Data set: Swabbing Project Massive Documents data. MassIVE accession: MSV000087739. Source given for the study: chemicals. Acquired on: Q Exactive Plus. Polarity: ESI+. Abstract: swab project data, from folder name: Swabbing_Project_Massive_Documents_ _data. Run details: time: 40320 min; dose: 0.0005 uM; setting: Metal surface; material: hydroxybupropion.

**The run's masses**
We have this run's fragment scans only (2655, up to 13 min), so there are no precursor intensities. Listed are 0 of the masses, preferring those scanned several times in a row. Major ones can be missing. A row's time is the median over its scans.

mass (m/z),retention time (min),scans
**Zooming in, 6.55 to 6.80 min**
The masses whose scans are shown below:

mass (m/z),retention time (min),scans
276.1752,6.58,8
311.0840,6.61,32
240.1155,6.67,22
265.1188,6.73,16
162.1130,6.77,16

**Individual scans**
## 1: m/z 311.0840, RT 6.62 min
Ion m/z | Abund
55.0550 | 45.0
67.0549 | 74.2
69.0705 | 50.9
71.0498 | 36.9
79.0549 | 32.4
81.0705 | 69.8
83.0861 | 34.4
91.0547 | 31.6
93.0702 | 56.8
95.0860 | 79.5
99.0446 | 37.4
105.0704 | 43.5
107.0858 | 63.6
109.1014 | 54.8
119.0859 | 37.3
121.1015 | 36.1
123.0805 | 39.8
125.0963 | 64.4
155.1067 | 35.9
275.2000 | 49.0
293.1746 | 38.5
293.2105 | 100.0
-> By mass alone: 119.0859 C9H11+, 109.1014 C8H13+, 107.0858 C8H11+, 105.0704 C8H9+, 95.0860 C7H11+, 93.0702 C7H9+, 91.0547 C7H7+, 83.0861 C6H11+, 81.0705 C6H9+, 79.0549 C6H7+, 71.0498 C4H7O+, 69.0705 C5H9+, 67.0549 C5H7+, 55.0550 C4H7+. No confident formula. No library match.

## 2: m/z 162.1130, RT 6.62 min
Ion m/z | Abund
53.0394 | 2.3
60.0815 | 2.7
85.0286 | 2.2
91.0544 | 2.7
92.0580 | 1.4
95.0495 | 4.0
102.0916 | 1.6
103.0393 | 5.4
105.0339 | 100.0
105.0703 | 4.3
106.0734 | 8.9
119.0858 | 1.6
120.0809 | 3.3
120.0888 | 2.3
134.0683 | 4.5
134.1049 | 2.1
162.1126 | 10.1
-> Ion formula probably C7H16NO3+. Much of the strong signal is not assigned to this ion.

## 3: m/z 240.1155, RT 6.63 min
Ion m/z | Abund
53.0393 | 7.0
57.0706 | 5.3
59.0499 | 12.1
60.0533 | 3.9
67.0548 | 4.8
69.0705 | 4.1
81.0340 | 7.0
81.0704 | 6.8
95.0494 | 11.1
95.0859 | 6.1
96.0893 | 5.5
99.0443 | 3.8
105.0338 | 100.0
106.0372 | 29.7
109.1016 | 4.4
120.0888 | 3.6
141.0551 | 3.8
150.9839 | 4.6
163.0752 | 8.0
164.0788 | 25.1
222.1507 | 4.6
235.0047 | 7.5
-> Ion formula probably C13H19ClNO+. This scan alone may not settle the call.
Peak formulas, by exact mass:
53.0393 = C4H5+
57.0706 = C4H9+
59.0499 = C3H7O+
67.0548 = C5H7+
69.0705 = C5H9+
81.0340 = C5H5O+
81.0704 = C6H9+
95.0494 = C6H7O+
95.0859 = C7H11+
105.0338 = C7H5O+
109.1016 = C8H13+

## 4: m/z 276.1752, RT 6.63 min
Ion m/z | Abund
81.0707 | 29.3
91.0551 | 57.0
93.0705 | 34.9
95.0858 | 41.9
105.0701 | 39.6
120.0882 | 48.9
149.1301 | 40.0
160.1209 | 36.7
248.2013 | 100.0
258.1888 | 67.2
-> Ion formula probably C20H22N+.

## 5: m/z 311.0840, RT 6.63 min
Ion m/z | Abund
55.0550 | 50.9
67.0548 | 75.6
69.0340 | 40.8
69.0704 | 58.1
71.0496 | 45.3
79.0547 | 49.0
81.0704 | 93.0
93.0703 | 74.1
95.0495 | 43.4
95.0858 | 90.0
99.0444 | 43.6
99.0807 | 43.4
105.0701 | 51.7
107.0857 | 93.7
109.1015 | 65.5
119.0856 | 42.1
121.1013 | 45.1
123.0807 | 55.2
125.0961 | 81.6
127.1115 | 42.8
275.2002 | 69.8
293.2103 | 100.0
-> By mass alone: 119.0856 C9H11+, 109.1015 C8H13+, 107.0857 C8H11+, 105.0701 C8H9+, 95.0858 C7H11+, 93.0703 C7H9+, 81.0704 C6H9+, 79.0547 C6H7+, 69.0704 C5H9+, 69.0340 C4H5O+, 67.0548 C5H7+, 55.0550 C4H7+. No confident formula. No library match.

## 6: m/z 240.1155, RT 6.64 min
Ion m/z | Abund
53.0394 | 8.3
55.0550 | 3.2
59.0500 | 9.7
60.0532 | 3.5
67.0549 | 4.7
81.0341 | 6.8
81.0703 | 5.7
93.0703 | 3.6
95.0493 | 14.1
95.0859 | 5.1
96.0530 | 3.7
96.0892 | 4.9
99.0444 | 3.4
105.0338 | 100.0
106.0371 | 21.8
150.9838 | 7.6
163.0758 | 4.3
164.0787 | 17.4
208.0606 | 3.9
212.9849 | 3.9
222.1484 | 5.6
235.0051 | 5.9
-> Ion formula probably C13H19ClNO+.
Peak formulas, by exact mass:
53.0394 = C4H5+
59.0500 = C3H7O+
67.0549 = C5H7+
81.0341 = C5H5O+
81.0703 = C6H9+
95.0493 = C6H7O+
95.0859 = C7H11+
105.0338 = C7H5O+

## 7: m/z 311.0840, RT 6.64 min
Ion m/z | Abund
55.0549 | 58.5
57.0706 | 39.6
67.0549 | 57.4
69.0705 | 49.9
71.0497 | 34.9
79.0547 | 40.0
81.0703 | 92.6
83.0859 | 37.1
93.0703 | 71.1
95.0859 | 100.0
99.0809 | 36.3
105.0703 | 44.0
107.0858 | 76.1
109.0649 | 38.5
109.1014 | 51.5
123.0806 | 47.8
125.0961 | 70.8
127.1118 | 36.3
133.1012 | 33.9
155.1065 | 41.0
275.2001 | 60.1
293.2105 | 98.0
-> By mass alone: 109.1014 C8H13+, 107.0858 C8H11+, 105.0703 C8H9+, 95.0859 C7H11+, 93.0703 C7H9+, 83.0859 C6H11+, 81.0703 C6H9+, 79.0547 C6H7+, 71.0497 C4H7O+, 69.0705 C5H9+, 67.0549 C5H7+, 57.0706 C4H9+, 55.0549 C4H7+. No confident formula. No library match.

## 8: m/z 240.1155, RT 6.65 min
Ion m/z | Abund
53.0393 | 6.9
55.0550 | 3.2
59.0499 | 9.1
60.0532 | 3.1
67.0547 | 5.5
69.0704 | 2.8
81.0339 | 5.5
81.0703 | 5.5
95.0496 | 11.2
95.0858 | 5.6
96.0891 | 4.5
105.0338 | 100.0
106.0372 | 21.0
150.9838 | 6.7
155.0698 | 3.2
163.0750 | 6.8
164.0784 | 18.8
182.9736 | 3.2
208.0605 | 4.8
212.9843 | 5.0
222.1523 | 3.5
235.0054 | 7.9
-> Ion formula probably C13H19ClNO+.
Peak formulas, by exact mass:
53.0393 = C4H5+
59.0499 = C3H7O+
67.0547 = C5H7+
81.0339 = C5H5O+
81.0703 = C6H9+
95.0496 = C6H7O+
95.0858 = C7H11+
105.0338 = C7H5O+

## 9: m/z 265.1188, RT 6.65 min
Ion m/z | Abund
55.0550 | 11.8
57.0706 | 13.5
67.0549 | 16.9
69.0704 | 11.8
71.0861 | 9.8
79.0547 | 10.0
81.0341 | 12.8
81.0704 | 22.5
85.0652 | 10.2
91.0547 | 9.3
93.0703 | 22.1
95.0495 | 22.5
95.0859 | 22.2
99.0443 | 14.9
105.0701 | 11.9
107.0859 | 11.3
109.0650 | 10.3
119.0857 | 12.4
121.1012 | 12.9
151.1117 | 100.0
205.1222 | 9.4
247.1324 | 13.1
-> Ion formula C13H17N2O4+; adduct and structure open. This scan alone may not settle the call.
Peak formulas, by exact mass:
55.0550 = C4H7+
57.0706 = C4H9+
67.0549 = C5H7+
69.0704 = C5H9+
71.0861 = C5H11+
79.0547 = C6H7+
81.0341 = C5H5O+
81.0704 = C6H9+
85.0652 = C5H9O+
91.0547 = C7H7+
93.0703 = C7H9+
95.0495 = C6H7O+
95.0859 = C7H11+
99.0443 = C5H7O2+
105.0701 = C8H9+
107.0859 = C8H11+
109.0650 = C7H9O+
119.0857 = C9H11+
121.1012 = C9H13+
151.1117 = C10H15O+

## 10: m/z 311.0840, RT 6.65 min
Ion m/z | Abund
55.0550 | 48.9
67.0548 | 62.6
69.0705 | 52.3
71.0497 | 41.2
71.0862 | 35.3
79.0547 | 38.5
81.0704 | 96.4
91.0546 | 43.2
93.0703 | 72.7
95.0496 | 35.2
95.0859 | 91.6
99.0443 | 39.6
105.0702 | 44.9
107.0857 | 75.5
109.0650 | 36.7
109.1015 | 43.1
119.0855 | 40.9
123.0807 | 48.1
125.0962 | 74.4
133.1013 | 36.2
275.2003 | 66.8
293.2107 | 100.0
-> By mass alone: 119.0855 C9H11+, 109.1015 C8H13+, 107.0857 C8H11+, 105.0702 C8H9+, 95.0859 C7H11+, 93.0703 C7H9+, 91.0546 C7H7+, 81.0704 C6H9+, 79.0547 C6H7+, 71.0862 C5H11+, 71.0497 C4H7O+, 69.0705 C5H9+, 67.0548 C5H7+, 55.0550 C4H7+. No confident formula. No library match.

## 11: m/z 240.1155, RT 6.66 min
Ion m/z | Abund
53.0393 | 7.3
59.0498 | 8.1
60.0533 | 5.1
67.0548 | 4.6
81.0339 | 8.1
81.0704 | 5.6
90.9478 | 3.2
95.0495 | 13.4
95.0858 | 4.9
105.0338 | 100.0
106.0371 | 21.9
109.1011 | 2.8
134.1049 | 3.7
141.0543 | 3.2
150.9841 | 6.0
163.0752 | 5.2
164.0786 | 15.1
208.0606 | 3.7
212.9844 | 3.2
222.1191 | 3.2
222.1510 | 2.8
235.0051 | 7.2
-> Ion formula probably C13H19ClNO+.
Peak formulas, by exact mass:
53.0393 = C4H5+
59.0498 = C3H7O+
67.0548 = C5H7+
81.0339 = C5H5O+
81.0704 = C6H9+
95.0495 = C6H7O+
95.0858 = C7H11+
105.0338 = C7H5O+

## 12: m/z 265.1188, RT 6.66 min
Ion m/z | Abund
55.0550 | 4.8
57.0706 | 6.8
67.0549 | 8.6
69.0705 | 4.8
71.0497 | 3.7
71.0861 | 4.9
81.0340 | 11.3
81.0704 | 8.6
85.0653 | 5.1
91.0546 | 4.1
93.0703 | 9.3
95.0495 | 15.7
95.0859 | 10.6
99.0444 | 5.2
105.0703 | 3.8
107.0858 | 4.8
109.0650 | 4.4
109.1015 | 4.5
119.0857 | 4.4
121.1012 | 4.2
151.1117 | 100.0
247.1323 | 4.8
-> Ion formula C13H17N2O4+; adduct and structure open. This scan alone may not settle the call.
Peak formulas, by exact mass:
55.0550 = C4H7+
57.0706 = C4H9+
67.0549 = C5H7+
69.0705 = C5H9+
71.0861 = C5H11+
81.0340 = C5H5O+
81.0704 = C6H9+
85.0653 = C5H9O+
91.0546 = C7H7+
93.0703 = C7H9+
95.0495 = C6H7O+
95.0859 = C7H11+
99.0444 = C5H7O2+
107.0858 = C8H11+
109.0650 = C7H9O+
109.1015 = C8H13+
119.0857 = C9H11+
121.1012 = C9H13+
151.1117 = C10H15O+

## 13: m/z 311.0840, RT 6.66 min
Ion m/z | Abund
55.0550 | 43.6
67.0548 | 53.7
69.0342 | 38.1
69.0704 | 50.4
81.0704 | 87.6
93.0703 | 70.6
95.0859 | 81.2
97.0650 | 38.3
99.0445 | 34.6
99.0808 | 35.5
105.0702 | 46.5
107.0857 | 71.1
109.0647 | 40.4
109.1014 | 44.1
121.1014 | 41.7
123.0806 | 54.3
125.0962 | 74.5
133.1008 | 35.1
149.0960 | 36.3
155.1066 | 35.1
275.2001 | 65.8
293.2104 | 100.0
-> By mass alone: 109.1014 C8H13+, 107.0857 C8H11+, 105.0702 C8H9+, 95.0859 C7H11+, 93.0703 C7H9+, 81.0704 C6H9+, 69.0704 C5H9+, 69.0342 C4H5O+, 67.0548 C5H7+, 55.0550 C4H7+. No confident formula. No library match.

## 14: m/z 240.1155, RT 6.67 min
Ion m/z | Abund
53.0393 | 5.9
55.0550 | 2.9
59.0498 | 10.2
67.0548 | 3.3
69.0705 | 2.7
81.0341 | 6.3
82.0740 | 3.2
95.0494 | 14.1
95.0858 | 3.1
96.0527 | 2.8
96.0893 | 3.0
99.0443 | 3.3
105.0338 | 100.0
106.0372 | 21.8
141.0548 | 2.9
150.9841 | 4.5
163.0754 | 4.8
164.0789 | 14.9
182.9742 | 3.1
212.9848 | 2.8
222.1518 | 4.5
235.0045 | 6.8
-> Ion formula probably C13H19ClNO+.
Peak formulas, by exact mass:
53.0393 = C4H5+
59.0498 = C3H7O+
81.0341 = C5H5O+
95.0494 = C6H7O+
105.0338 = C7H5O+

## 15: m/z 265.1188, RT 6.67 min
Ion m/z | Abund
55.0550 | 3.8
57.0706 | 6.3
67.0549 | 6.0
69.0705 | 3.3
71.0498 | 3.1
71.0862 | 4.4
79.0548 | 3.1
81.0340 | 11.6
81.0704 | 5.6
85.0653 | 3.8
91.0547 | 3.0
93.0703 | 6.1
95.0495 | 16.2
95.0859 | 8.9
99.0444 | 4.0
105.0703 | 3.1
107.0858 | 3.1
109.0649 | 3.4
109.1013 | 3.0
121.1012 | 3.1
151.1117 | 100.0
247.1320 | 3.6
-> Ion formula C13H17N2O4+; adduct and structure open. This scan alone may not settle the call.
Peak formulas, by exact mass:
57.0706 = C4H9+
67.0549 = C5H7+
71.0862 = C5H11+
81.0340 = C5H5O+
81.0704 = C6H9+
93.0703 = C7H9+
95.0495 = C6H7O+
95.0859 = C7H11+
151.1117 = C10H15O+

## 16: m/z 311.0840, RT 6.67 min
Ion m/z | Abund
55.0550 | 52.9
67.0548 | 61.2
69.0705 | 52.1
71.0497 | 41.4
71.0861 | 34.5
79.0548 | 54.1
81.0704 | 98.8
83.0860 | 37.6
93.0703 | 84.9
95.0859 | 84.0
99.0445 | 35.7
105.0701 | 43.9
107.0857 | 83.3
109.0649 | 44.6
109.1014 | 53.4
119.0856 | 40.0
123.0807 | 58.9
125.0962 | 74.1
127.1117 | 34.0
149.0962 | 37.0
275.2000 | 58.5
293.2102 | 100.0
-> By mass alone: 119.0856 C9H11+, 109.1014 C8H13+, 107.0857 C8H11+, 105.0701 C8H9+, 95.0859 C7H11+, 93.0703 C7H9+, 83.0860 C6H11+, 81.0704 C6H9+, 79.0548 C6H7+, 71.0861 C5H11+, 71.0497 C4H7O+, 69.0705 C5H9+, 67.0548 C5H7+, 55.0550 C4H7+. No confident formula. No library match.

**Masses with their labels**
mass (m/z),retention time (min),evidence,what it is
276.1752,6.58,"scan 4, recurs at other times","tentatively C20H22N+ (perhaps background, or a peak's tail)"
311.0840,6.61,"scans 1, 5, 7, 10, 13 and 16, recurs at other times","no label (perhaps background, or a peak's tail)"
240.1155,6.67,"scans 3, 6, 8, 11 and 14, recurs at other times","tentatively C13H19ClNO+ (perhaps background, or a peak's tail)"
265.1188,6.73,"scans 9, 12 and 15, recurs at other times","probably C13H17N2O4+ (perhaps background, or a peak's tail)"
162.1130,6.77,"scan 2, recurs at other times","tentatively C7H16NO3+ (the spectrum may be mixed) (perhaps background, or a peak's tail)"